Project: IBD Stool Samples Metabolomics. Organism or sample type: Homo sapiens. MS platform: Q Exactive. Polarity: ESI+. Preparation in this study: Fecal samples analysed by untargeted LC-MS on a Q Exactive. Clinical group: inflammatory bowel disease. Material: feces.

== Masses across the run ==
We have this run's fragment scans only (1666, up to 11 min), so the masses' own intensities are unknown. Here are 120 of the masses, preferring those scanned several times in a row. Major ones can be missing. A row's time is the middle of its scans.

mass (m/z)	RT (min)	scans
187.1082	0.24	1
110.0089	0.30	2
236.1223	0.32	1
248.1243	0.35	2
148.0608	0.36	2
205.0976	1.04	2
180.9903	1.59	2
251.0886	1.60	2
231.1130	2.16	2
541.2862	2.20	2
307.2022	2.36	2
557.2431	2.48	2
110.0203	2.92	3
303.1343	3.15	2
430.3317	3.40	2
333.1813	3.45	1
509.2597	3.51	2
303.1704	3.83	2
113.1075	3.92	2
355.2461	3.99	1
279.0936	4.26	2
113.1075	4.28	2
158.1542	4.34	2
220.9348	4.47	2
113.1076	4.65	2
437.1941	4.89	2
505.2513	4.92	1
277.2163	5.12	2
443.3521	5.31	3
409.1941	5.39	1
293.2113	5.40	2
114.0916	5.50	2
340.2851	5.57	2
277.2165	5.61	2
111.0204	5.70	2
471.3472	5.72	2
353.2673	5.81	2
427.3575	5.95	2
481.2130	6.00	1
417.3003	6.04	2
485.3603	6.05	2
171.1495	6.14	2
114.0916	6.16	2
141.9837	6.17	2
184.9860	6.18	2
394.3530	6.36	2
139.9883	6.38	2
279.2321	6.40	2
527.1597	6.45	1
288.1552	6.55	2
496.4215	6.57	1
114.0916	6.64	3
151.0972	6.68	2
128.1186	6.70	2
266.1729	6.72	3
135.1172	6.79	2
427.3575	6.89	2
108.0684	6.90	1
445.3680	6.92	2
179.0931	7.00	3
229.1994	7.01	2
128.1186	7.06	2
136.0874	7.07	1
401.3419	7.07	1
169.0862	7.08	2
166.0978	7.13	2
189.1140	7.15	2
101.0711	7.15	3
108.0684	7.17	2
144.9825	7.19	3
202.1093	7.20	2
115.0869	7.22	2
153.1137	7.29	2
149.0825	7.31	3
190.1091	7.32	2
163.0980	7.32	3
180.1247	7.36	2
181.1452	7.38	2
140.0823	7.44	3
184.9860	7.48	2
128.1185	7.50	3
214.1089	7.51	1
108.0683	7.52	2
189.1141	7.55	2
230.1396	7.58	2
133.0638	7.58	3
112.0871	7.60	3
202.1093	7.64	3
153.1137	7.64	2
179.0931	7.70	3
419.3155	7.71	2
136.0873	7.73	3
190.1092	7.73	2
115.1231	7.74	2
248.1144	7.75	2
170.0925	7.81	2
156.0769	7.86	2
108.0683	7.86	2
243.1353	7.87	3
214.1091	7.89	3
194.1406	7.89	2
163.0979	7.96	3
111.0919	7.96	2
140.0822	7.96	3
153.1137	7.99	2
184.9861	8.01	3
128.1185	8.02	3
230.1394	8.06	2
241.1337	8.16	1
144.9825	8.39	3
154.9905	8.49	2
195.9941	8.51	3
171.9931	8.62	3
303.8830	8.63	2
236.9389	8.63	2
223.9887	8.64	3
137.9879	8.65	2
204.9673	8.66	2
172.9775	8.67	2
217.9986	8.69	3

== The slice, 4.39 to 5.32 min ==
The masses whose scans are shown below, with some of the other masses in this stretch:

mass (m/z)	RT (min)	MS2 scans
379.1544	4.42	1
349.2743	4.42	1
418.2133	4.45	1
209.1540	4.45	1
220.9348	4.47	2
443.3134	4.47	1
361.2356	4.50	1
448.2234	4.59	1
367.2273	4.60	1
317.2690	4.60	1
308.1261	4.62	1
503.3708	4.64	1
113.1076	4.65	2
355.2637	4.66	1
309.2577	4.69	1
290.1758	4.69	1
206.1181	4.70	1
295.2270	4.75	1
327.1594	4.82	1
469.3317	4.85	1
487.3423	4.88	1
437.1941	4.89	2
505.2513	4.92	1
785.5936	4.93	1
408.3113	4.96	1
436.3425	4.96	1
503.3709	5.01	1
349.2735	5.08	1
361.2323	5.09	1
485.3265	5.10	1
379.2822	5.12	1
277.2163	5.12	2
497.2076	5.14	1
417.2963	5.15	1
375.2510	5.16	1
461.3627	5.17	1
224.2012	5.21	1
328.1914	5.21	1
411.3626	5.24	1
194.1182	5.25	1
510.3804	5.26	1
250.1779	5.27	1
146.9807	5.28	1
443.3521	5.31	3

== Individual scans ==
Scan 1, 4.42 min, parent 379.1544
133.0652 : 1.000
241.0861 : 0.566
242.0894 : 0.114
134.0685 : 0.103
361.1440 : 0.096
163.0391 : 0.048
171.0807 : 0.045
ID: Composition C23H23O5+; not identified further. (p = 0.97).
Peak formulas, by exact mass:
361.1440 = C23H21O4+
241.0861 = C15H13O3+
171.0807 = C12H11O+
163.0391 = C9H7O3+
133.0652 = C9H9O+

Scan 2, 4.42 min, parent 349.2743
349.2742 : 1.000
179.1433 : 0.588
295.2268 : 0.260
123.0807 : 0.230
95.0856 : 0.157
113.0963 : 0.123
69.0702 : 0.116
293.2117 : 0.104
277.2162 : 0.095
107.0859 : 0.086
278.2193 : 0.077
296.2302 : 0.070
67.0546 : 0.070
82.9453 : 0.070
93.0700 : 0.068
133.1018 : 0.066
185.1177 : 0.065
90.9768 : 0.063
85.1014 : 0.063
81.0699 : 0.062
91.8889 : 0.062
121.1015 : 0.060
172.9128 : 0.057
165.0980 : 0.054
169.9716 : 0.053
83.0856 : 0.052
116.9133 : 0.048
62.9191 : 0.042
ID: Tentative composition C22H37O3+. (p = 0.89).
Peak formulas, by exact mass:
349.2742 = C22H37O3+ precursor
295.2268 = C18H31O3+
293.2117 = C18H29O3+
277.2162 = C18H29O2+
185.1177 = C10H17O3+
179.1433 = C12H19O+
133.1018 = C10H13+
123.0807 = C8H11O+
121.1015 = C9H13+
113.0963 = C7H13O+
107.0859 = C8H11+
95.0856 = C7H11+
93.0700 = C7H9+
85.1014 = C6H13+
83.0856 = C6H11+
81.0699 = C6H9+
69.0702 = C5H9+
67.0546 = C5H7+

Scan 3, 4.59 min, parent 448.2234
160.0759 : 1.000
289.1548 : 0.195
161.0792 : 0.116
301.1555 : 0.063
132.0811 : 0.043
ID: C26H30N3O4+; most likely C26H29N3O4 as [M+H]+. No structure assigned. (p = 0.72).
Peak formulas, by exact mass:
301.1555 = C17H21N2O3+
289.1548 = C16H21N2O3+
160.0759 = C10H10NO+
132.0811 = C9H10N+

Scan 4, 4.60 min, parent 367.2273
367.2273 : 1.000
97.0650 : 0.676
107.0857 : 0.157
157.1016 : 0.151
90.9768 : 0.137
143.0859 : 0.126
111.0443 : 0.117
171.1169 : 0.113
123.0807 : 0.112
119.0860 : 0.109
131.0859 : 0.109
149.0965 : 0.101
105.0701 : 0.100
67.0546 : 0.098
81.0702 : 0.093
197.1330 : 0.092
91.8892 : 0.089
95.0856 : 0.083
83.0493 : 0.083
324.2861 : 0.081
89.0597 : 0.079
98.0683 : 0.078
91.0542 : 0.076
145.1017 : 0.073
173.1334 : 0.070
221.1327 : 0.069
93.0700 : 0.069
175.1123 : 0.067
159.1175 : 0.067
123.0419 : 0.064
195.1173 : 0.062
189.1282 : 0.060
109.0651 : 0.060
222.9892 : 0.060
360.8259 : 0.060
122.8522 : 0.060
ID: [M+H]+ of C24H30O3; best candidate, uncertain: Drospirenone, CC12CCC(=O)C=C1C1CC1C1C2CCC2(C)C1C1CC1C21CCC(=O)O1. (p = 0.66).
Candidates for C24H30O3 [M+H]+, with the chance of each:
0.66 Drospirenone, CC12CCC(=O)C=C1C1CC1C1C2CCC2(C)C1C1CC1C21CCC(=O)O1
0.08 CC1=CC2C(CCC3(C)C2C2CC2C32CCC(=O)O2)C2(C)CCC(=O)C=C12
0.04 CC1CC2=CC(=O)CCC2(C)C2CCC3(C)C(C4=CC4C34CCC(=O)O4)C12
0.04 CC1CC2(OC1=O)C1CC1C1C3C=CC4=CC(=O)CCC4(C)C3CCC12C
0.18 something else
Peak formulas, by exact mass:
367.2273 = C24H31O3+ precursor
221.1327 = C17H17+
197.1330 = C15H17+
195.1173 = C15H15+
189.1282 = C13H17O+
175.1123 = C12H15O+
173.1334 = C13H17+
171.1169 = C13H15+
159.1175 = C12H15+
157.1016 = C12H13+
149.0965 = C10H13O+
145.1017 = C11H13+
143.0859 = C11H11+
131.0859 = C10H11+
123.0807 = C8H11O+
119.0860 = C9H11+
111.0443 = C6H7O2+
109.0651 = C7H9O+
107.0857 = C8H11+
105.0701 = C8H9+
97.0650 = C6H9O+
95.0856 = C7H11+
93.0700 = C7H9+
91.0542 = C7H7+
83.0493 = C5H7O+
81.0702 = C6H9+
67.0546 = C5H7+

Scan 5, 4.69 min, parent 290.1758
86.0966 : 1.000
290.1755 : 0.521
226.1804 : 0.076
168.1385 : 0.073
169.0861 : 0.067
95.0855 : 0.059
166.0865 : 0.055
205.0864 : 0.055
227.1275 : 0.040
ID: Composition C17H24NO3+; not identified further. (p = 1.00).
Peak formulas, by exact mass:
290.1755 = C17H24NO3+ precursor
205.0864 = C12H13O3+
169.0861 = C9H13O3+
168.1385 = C10H18NO+
166.0865 = C9H12NO2+
95.0855 = C7H11+
86.0966 = C5H12N+

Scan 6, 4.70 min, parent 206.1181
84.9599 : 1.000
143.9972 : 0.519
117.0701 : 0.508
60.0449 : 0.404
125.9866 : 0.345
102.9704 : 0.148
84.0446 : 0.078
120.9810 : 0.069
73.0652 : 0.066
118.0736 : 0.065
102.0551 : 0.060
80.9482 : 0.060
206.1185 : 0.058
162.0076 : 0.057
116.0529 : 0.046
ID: Tentative composition C12H16NO2+. Another ion of the same compound would help confirm this. Much of the strong signal is not assigned to this ion.

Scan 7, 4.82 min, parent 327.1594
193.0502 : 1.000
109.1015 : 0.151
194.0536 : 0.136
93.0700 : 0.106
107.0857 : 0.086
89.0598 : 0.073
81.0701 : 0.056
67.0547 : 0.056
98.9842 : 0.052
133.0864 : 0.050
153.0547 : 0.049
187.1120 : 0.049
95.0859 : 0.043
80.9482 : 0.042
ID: Composition C20H23O4+; not identified further. (p = 1.00).
Peak formulas, by exact mass:
193.0502 = C10H9O4+
187.1120 = C13H15O+
153.0547 = C8H9O3+
109.1015 = C8H13+
107.0857 = C8H11+
95.0859 = C7H11+
93.0700 = C7H9+
81.0701 = C6H9+
67.0547 = C5H7+

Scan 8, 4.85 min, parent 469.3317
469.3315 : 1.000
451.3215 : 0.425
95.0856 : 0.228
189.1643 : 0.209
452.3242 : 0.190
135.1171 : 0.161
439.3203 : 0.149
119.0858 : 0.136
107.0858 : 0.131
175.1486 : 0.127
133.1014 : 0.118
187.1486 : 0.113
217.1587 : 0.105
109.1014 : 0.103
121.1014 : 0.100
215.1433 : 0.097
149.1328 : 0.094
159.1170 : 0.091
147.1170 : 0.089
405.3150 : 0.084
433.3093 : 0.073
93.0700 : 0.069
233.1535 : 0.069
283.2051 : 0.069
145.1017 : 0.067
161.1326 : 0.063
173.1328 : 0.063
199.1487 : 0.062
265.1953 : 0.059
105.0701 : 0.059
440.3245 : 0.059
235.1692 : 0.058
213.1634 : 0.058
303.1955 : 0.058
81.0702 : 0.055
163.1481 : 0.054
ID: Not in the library, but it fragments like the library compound (CC(=CCCC(C)C1CCC2(C)C3=CCC4C(C)(C)C(=O)CCC4(C)C3CCC12C)C(=O)O) offset by +13.9793 = +O -H2. Ion C30H45O4+, neutral C30H44O4. Treat the relationship as a lead only.
Peak formulas, by exact mass:
469.3315 = C30H45O4+ precursor
451.3215 = C30H43O3+
235.1692 = C15H23O2+
217.1587 = C15H21O+
215.1433 = C15H19O+
199.1487 = C15H19+
189.1643 = C14H21+
187.1486 = C14H19+
175.1486 = C13H19+
173.1328 = C13H17+
163.1481 = C12H19+
161.1326 = C12H17+
159.1170 = C12H15+
149.1328 = C11H17+
147.1170 = C11H15+
145.1017 = C11H13+
135.1171 = C10H15+
133.1014 = C10H13+
121.1014 = C9H13+
119.0858 = C9H11+
109.1014 = C8H13+
107.0858 = C8H11+
105.0701 = C8H9+
95.0856 = C7H11+
93.0700 = C7H9+
81.0702 = C6H9+

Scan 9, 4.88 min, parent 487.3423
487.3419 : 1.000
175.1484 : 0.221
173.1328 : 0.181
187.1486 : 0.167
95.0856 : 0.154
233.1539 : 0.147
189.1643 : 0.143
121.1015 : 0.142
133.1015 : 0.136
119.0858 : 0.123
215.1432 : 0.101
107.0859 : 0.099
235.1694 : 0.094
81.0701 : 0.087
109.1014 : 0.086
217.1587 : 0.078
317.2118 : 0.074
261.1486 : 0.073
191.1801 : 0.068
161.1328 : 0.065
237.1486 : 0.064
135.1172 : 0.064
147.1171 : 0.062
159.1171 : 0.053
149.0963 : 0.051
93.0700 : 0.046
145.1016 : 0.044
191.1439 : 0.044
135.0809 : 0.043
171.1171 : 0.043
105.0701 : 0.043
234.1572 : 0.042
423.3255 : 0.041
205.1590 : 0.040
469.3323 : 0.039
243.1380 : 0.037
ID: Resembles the [M+H]+ spectrum of Enoxolone (CC1(C(=O)O)CCC2(C)CCC3(C)C(=C2C1)CC(=O)C1C2(C)CCC(O)C(C)(C)C2CCC13C, m/z 471.3469); the precursor differs by +O. That gives C30H46O5 ([M+H]+). The scaffold is a hypothesis.
Peak formulas, by exact mass:
487.3419 = C30H47O5+ precursor
469.3323 = C30H45O4+
423.3255 = C29H43O2+
317.2118 = C20H29O3+
235.1694 = C15H23O2+
233.1539 = C15H21O2+
217.1587 = C15H21O+
215.1432 = C15H19O+
205.1590 = C14H21O+
191.1801 = C14H23+
191.1439 = C13H19O+
189.1643 = C14H21+
187.1486 = C14H19+
175.1484 = C13H19+
173.1328 = C13H17+
171.1171 = C13H15+
161.1328 = C12H17+
159.1171 = C12H15+
149.0963 = C10H13O+
147.1171 = C11H15+
145.1016 = C11H13+
135.1172 = C10H15+
135.0809 = C9H11O+
133.1015 = C10H13+
121.1015 = C9H13+
119.0858 = C9H11+
109.1014 = C8H13+
107.0859 = C8H11+
105.0701 = C8H9+
95.0856 = C7H11+
93.0700 = C7H9+
81.0701 = C6H9+

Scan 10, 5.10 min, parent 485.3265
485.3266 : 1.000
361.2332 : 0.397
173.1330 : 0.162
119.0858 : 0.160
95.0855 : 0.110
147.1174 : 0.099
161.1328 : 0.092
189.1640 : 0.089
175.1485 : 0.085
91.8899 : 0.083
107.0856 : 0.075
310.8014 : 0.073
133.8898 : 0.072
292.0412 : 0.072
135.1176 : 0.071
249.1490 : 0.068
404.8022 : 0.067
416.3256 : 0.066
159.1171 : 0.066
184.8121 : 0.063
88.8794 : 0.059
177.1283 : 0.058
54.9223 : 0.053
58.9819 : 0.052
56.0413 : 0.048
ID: Tentative composition C30H45O5+. (p = 0.58).
Peak formulas, by exact mass:
485.3266 = C30H45O5+ precursor
249.1490 = C15H21O3+
189.1640 = C14H21+
177.1283 = C12H17O+
175.1485 = C13H19+
173.1330 = C13H17+
161.1328 = C12H17+
159.1171 = C12H15+
147.1174 = C11H15+
135.1176 = C10H15+
119.0858 = C9H11+
107.0856 = C8H11+
95.0855 = C7H11+

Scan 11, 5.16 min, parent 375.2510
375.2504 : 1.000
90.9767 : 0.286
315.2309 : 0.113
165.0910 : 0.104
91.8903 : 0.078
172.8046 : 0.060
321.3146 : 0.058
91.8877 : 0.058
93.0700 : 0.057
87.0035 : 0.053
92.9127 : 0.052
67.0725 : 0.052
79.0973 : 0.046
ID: Tentative composition C21H36NaO4+. Another ion of the same compound would help confirm this.

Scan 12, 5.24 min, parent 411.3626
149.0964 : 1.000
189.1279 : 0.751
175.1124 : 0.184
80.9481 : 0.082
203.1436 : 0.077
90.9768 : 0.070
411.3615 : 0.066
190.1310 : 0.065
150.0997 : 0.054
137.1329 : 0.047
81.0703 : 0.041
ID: Tentatively CC(C)=CCCC(C)CCCC(C)=CCCC1(C)CCc2cc(C)c(C)c(C)c2O1 or a related isomer (C29H46O, [M+H]+). (p = 0.51).
Candidates, with the chance of each:
0.09 CC(C)=CCCC(C)CCCC(C)=CCCC1(C)CCc2cc(C)c(C)c(C)c2O1 as [M+H]+
0.06 CC(C)=CCCC(C)CCCC(C)CCCC1(C)CCc2c(C)c(O)c(C)c(C)c2O1 as [M+H-H2O]+
0.03 CC(C)=CCCC(C)CCCC(C)=CCCC1(C)CCc2c(C)cc(C)c(C)c2O1 as [M+H]+ (in silico)
0.82 something else
Peak formulas, by exact mass:
411.3615 = C29H47O+ precursor
203.1436 = C14H19O+
189.1279 = C13H17O+
175.1124 = C12H15O+
149.0964 = C10H13O+
137.1329 = C10H17+
81.0703 = C6H9+

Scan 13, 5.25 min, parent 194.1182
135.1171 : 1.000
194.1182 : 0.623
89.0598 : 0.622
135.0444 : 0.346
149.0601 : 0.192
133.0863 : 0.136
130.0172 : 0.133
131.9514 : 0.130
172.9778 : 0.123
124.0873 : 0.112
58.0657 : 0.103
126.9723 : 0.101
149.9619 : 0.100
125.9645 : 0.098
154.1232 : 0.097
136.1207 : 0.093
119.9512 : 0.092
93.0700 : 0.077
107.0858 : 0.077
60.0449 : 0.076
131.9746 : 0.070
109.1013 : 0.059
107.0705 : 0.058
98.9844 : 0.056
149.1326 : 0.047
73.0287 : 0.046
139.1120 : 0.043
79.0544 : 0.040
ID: Tentative composition C11H16NO2+. This scan alone may not settle the call. (p = 0.78).
Candidates, with the chance of each:
0.24 (3-carboxyphenyl)methyl-trimethylazanium, C[N+](C)(C)Cc1cccc(C(=O)O)c1 as [M]+
0.13 (4-carboxyphenyl)methyl-trimethylazanium, C[N+](C)(C)Cc1ccc(C(=O)O)cc1 as [M]+
0.05 1,3-Benzodioxolylbutanamine, CCC(N)Cc1ccc2c(c1)OCO2 as [M+H]+
0.58 something else
Peak formulas, by exact mass:
194.1182 = C11H16NO2+ precursor
149.0601 = C9H9O2+
139.1120 = C9H15O+
135.1171 = C10H15+
135.0444 = C8H7O2+
109.1013 = C8H13+
107.0858 = C8H11+
93.0700 = C7H9+
79.0544 = C6H7+
73.0287 = C3H5O2+
60.0449 = C2H6NO+
58.0657 = C3H8N+

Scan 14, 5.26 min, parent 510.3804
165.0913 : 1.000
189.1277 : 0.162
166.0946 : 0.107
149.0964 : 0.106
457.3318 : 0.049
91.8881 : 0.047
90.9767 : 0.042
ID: Tentative composition C29H52NO6+. (p = 0.66).
Peak formulas, by exact mass:
457.3318 = C29H45O4+
189.1277 = C13H17O+
165.0913 = C10H13O2+
149.0964 = C10H13O+

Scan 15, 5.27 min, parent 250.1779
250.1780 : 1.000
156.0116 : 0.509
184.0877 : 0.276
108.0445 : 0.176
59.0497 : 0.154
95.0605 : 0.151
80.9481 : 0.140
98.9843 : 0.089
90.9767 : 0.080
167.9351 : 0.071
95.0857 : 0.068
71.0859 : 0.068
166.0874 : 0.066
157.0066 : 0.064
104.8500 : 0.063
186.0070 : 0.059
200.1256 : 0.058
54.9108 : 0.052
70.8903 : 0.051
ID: Composition C13H25NNaO2+; not identified further. Another ion of the same compound would help confirm this.

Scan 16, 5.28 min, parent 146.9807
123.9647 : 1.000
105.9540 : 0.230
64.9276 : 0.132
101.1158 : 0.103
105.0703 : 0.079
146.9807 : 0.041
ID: Likely inorganic or metal-containing ion. (p = 0.80)

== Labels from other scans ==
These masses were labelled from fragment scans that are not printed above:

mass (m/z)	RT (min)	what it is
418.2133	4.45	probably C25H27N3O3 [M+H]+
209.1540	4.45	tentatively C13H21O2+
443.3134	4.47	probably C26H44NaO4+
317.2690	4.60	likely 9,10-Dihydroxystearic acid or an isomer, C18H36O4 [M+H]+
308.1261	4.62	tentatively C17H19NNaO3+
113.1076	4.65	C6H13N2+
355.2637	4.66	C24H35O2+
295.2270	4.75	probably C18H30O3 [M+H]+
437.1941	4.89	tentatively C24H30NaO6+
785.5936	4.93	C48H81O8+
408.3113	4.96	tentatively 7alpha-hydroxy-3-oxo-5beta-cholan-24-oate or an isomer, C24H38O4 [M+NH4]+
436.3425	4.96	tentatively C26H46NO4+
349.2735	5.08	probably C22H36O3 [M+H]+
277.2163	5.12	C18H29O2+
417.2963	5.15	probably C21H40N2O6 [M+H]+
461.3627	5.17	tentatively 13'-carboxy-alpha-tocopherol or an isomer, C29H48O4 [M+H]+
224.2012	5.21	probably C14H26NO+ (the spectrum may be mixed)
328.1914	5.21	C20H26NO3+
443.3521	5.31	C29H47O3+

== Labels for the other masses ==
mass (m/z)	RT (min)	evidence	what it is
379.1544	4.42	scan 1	C23H23O5+
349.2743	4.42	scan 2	tentatively C22H37O3+
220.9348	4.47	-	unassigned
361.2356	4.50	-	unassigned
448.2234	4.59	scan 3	probably C26H29N3O4 [M+H]+
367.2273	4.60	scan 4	tentatively Drospirenone, C24H30O3 [M+H]+
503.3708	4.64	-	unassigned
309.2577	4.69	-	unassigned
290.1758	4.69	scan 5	C17H24NO3+
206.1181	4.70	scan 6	tentatively C12H16NO2+ (the spectrum may be mixed)
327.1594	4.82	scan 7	C20H23O4+
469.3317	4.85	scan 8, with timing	probably [M+H-H2O]+ of the molecule that gives 487.3423 (C30H46O5)
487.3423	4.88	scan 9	probably C30H46O5 [M+H]+
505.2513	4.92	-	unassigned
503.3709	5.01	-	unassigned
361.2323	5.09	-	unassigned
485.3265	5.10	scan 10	tentatively C30H45O5+
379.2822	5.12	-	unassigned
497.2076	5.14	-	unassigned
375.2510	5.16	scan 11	tentatively C21H36NaO4+
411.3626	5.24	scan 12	tentatively CC(C)=CCCC(C)CCCC(C)=CCCC1(C)CCc2cc(C)c(C)c(C)c2O1 or an isomer, C29H46O [M+H]+
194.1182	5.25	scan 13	tentatively C11H16NO2+
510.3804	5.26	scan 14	tentatively C29H52NO6+
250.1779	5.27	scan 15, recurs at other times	probably C13H25NNaO2+ (perhaps background, or a peak's tail)
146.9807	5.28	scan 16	probably an inorganic or metal-containing ion

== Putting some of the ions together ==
- At 4.88 min, 2 masses probably come from one molecule, C30H46O5: 487.3423 [M+H]+ and 469.3317 [M+H-H2O]+.